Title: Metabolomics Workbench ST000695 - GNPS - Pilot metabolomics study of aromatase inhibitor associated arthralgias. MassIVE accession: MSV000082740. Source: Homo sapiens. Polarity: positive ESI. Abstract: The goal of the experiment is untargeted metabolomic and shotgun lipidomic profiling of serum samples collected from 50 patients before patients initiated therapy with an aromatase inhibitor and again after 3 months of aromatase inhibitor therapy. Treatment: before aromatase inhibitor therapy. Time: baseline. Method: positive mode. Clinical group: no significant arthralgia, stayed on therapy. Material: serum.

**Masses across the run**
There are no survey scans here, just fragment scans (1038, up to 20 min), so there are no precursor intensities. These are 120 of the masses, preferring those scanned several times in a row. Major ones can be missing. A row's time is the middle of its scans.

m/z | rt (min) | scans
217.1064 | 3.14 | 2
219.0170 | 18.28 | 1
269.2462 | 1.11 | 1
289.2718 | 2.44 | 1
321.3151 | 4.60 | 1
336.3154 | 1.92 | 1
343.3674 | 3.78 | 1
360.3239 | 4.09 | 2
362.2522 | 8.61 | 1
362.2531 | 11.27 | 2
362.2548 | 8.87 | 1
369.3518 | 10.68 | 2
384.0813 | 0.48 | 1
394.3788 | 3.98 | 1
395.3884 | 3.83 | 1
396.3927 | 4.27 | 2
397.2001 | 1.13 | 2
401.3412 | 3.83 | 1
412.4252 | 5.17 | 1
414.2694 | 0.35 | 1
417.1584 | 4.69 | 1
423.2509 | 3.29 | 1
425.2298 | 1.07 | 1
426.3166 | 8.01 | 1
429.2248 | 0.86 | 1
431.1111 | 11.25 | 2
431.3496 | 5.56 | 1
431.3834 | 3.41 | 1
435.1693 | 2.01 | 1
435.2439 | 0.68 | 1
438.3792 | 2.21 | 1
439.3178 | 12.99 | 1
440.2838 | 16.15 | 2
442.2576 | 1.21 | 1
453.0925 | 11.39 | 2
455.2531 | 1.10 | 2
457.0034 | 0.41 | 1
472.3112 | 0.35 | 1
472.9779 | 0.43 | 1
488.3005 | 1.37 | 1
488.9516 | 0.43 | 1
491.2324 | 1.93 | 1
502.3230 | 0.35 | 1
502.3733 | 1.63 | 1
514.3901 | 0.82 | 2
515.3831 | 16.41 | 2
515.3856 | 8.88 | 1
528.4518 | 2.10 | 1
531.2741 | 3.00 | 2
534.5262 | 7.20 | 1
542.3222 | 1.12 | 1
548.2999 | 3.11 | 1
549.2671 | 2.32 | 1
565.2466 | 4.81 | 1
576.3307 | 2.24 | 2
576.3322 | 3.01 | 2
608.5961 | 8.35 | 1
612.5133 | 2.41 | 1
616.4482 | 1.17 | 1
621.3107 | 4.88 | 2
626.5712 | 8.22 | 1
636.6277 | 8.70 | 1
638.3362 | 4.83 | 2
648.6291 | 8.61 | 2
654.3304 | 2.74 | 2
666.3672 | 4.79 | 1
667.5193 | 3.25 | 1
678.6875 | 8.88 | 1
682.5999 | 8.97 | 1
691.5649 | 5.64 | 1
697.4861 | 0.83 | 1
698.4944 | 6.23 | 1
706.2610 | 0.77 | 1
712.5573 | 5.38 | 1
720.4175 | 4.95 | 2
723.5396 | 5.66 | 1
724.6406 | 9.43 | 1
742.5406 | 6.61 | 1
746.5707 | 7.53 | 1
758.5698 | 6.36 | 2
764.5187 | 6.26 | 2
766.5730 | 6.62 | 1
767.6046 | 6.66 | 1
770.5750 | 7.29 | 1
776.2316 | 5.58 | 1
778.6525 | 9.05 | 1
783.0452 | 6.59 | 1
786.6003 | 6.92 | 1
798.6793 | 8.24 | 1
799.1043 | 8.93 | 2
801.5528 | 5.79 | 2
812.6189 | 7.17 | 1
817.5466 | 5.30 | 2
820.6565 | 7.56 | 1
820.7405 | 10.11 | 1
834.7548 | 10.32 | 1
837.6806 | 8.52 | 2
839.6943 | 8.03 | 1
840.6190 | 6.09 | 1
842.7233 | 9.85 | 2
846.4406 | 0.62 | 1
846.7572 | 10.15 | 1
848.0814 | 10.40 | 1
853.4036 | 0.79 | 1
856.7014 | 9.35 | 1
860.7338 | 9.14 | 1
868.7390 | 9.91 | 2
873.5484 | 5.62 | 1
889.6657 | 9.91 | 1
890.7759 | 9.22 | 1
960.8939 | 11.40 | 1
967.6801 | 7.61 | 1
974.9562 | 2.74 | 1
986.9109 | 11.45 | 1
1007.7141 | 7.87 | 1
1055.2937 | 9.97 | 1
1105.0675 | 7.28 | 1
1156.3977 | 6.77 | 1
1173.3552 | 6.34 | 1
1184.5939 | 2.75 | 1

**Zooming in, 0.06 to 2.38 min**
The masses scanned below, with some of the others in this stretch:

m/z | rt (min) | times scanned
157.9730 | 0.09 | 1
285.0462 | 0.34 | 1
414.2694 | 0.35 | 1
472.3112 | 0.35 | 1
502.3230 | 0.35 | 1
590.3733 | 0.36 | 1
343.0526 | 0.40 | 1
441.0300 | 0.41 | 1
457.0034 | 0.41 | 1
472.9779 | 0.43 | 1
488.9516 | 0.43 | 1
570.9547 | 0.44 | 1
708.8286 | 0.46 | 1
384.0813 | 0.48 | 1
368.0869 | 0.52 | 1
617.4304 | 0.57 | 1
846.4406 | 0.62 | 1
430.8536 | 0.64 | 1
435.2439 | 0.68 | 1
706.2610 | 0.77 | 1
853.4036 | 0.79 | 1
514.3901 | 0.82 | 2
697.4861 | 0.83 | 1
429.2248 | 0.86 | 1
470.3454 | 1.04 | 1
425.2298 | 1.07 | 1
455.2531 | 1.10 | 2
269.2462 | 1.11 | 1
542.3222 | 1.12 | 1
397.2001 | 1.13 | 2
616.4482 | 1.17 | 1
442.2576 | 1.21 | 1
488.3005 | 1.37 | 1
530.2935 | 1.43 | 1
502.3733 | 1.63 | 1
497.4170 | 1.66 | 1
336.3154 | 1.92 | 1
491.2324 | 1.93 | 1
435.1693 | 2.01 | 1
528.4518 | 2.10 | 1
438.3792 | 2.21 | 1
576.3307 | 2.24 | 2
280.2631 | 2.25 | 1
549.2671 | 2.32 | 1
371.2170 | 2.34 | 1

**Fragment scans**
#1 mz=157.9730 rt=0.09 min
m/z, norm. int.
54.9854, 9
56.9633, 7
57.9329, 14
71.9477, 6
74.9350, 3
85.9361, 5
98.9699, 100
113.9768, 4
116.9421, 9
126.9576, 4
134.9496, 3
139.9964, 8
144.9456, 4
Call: Reads as inorganic or metal-containing ion. Confidence 0.80.

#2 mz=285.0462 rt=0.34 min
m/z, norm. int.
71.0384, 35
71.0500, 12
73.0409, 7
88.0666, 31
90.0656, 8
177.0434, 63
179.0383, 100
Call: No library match. No confident formula. Fragments with one fitting formula: 73.0409 C2H5N2O+, 71.0500 C4H7O+.

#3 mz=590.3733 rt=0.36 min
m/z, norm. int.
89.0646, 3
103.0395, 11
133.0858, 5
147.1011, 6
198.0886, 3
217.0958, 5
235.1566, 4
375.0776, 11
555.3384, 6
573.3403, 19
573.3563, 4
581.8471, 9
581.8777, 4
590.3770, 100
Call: Best ion formula, uncertain: C26H56NO13+. The call may need more than this one scan.

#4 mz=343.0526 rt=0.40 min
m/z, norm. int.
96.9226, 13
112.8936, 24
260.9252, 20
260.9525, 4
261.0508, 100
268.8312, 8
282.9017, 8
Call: Reads as inorganic or metal-containing ion. Confidence 0.80.

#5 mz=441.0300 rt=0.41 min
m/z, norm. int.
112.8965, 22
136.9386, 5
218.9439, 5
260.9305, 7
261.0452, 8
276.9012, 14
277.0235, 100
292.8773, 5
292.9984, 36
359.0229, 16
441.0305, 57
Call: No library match. Tentative formulas, best first: C12H18N4O8PS2+, score 0.09.

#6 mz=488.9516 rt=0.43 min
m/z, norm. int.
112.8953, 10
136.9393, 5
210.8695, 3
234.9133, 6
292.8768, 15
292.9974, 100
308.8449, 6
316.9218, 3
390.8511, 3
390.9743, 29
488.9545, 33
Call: Reads as inorganic or metal-containing ion. Confidence 0.80.

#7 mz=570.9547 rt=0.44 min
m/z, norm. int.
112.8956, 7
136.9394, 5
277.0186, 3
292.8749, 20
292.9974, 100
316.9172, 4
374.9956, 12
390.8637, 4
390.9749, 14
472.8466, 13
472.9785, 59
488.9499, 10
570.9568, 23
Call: Reads as inorganic or metal-containing ion. Confidence 0.80.

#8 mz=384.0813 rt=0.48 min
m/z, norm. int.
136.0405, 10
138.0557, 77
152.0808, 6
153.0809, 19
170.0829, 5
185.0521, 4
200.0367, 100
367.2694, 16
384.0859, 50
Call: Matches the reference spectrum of Pantoprazole. Formula C16H15F2N3O4S, ion [M+H]+, structure c1(CS(=O)c2nc3ccc(OC(F)F)cc3[nH]2)nccc(OC)c1OC. (Organoheterocyclic compounds / Benzimidazoles)

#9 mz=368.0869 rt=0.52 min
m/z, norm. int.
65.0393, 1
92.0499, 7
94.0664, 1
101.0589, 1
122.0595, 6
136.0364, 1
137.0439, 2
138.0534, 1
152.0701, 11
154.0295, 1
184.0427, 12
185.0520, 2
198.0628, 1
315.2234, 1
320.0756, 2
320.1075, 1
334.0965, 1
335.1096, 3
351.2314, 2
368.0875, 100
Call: C16H15F2N3O3S, seen as [M+H]+. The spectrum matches Pantoprazole sulfide, COc1ccnc(CSc2nc3cc(OC(F)F)ccc3[nH]2)c1OC (MSI level 2).
Fragment ions:
- 122.0595 = C7H8NO+
- 137.0439 = C5H10FOS+
- 152.0701 = C8H10NO2+ (piece *Cc1nccc(OC)c1OC)
- 335.1096 = C16H15F2N3O3+•
- 368.0875 = precursor

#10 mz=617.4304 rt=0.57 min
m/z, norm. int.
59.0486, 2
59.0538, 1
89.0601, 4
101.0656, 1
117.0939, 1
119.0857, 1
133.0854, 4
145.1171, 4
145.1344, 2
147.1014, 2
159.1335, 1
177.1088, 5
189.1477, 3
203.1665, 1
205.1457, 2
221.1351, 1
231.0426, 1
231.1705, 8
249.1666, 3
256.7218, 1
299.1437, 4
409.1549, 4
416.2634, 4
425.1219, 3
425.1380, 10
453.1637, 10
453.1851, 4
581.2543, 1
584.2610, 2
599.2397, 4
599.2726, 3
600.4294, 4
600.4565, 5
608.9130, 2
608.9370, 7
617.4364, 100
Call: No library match. No confident formula. Fragments with one fitting formula: 145.1344 C7H17N2O+, 119.0857 C9H11+, 89.0601 C4H9O2+, 59.0486 C3H7O+. Often a marker: 89.0601 (polyethylene glycol unit); isomers are possible.

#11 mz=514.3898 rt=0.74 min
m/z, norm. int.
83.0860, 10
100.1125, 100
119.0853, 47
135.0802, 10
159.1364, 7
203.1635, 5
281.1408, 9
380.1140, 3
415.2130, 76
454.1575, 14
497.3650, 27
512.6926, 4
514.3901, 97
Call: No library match. No confident formula. Losses from the precursor: NH3 to 497.3650. Fragments with one fitting formula: 119.0853 C9H11+, 100.1125 C6H14N+, 83.0860 C6H11+.

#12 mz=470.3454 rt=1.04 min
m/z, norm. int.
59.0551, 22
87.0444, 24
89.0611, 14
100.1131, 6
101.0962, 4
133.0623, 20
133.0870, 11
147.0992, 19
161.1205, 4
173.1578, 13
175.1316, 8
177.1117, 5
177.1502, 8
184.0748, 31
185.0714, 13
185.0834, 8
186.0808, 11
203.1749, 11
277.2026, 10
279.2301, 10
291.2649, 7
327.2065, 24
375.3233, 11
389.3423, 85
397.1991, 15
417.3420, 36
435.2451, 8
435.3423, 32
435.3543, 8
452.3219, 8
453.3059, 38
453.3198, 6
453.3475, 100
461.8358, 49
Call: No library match. No confident formula. Fragments with one fitting formula: 100.1131 C6H14N+, 87.0444 C4H7O2+.

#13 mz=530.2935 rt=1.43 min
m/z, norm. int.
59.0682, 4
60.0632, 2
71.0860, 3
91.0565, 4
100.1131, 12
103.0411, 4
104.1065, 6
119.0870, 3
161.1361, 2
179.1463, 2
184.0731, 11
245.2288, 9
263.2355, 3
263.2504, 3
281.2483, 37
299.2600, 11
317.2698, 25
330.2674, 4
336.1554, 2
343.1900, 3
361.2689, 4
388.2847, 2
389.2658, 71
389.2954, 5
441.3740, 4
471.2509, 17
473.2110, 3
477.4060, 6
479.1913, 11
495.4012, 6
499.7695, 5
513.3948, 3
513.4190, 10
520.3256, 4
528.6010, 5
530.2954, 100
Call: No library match. No confident formula. Fragments with one fitting formula: 104.1065 C5H14NO+, 100.1131 C6H14N+.

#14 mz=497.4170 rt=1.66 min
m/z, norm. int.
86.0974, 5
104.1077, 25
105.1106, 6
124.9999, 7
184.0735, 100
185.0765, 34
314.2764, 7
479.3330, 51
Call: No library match. No confident formula. Fragments with one fitting formula: 104.1077 C5H14NO+, 86.0974 C5H12N+. Often a marker: 104.1077 (choline); isomers are possible.

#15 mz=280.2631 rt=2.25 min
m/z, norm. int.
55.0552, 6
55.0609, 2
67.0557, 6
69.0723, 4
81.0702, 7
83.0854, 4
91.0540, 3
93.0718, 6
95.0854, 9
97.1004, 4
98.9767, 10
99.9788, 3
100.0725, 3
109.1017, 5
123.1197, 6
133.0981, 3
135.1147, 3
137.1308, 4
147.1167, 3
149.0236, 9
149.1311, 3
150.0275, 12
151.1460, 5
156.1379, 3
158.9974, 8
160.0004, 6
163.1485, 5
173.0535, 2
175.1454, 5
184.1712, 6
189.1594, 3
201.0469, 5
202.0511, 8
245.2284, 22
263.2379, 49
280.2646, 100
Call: A weak lead: FA 18:2 amide, C18H33NO, [M+H]+. Confidence 0.58.
Fragment ions:
- 55.0552 = C4H7+
- 81.0702 = C6H9+
- 83.0854 = C6H11+
- 91.0540 = C7H7+
- 95.0854 = C7H11+
- 97.1004 = C7H13+
- 109.1017 = C8H13+
- 147.1167 = C11H15+
- 156.1379 = C9H18NO+
- 163.1485 = C12H19+
- 184.1712 = C11H22NO+
- 245.2284 = C18H29+
- 263.2379 = C18H31O+
- 280.2646 = precursor

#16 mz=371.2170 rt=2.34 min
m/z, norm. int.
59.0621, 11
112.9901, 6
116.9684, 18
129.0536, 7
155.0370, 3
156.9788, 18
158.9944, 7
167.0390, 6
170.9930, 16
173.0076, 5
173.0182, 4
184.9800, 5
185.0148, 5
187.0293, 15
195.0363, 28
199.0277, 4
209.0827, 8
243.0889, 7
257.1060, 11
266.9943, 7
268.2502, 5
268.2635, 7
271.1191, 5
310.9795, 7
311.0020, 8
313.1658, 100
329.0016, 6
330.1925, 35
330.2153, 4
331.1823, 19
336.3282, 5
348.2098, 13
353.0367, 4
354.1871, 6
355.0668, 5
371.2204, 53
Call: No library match. Tentative formulas, best first: C19H35N2OS2+, score 0.14.

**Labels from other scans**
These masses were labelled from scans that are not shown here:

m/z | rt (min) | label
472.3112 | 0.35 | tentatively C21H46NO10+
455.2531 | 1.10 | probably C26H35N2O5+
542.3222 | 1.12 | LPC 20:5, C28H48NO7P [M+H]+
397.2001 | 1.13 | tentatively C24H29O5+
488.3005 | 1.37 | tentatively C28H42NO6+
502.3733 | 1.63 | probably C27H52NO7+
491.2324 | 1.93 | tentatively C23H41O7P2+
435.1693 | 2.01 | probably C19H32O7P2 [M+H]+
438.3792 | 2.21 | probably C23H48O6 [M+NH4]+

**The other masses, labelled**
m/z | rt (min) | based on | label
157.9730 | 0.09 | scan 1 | probably an inorganic or metal-containing ion
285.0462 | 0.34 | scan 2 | unknown
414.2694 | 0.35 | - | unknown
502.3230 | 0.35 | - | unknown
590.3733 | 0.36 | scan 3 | tentatively C26H56NO13+
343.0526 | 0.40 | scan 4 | probably an inorganic or metal-containing ion
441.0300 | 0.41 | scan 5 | unknown
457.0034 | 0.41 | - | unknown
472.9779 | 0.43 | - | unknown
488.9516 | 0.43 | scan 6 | probably an inorganic or metal-containing ion
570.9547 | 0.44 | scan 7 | probably an inorganic or metal-containing ion
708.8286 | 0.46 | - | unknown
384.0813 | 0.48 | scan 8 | putatively Pantoprazole, C16H15F2N3O4S [M+H]+
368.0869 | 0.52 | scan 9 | putatively Pantoprazole sulfide, C16H15F2N3O3S [M+H]+
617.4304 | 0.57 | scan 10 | unknown
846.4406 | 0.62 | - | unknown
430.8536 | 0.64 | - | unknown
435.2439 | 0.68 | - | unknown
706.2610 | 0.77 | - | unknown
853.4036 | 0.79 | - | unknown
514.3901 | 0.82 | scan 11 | unknown
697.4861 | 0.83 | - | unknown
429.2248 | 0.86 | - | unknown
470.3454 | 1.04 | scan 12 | unknown
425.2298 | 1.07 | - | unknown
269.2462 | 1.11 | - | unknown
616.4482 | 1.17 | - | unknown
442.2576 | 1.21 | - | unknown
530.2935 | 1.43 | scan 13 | unknown
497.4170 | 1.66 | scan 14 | unknown
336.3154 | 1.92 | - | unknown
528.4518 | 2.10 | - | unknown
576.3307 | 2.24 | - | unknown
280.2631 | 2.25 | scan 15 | tentatively FA 18:2 amide, C18H33NO [M+H]+
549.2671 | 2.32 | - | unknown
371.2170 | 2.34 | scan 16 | unknown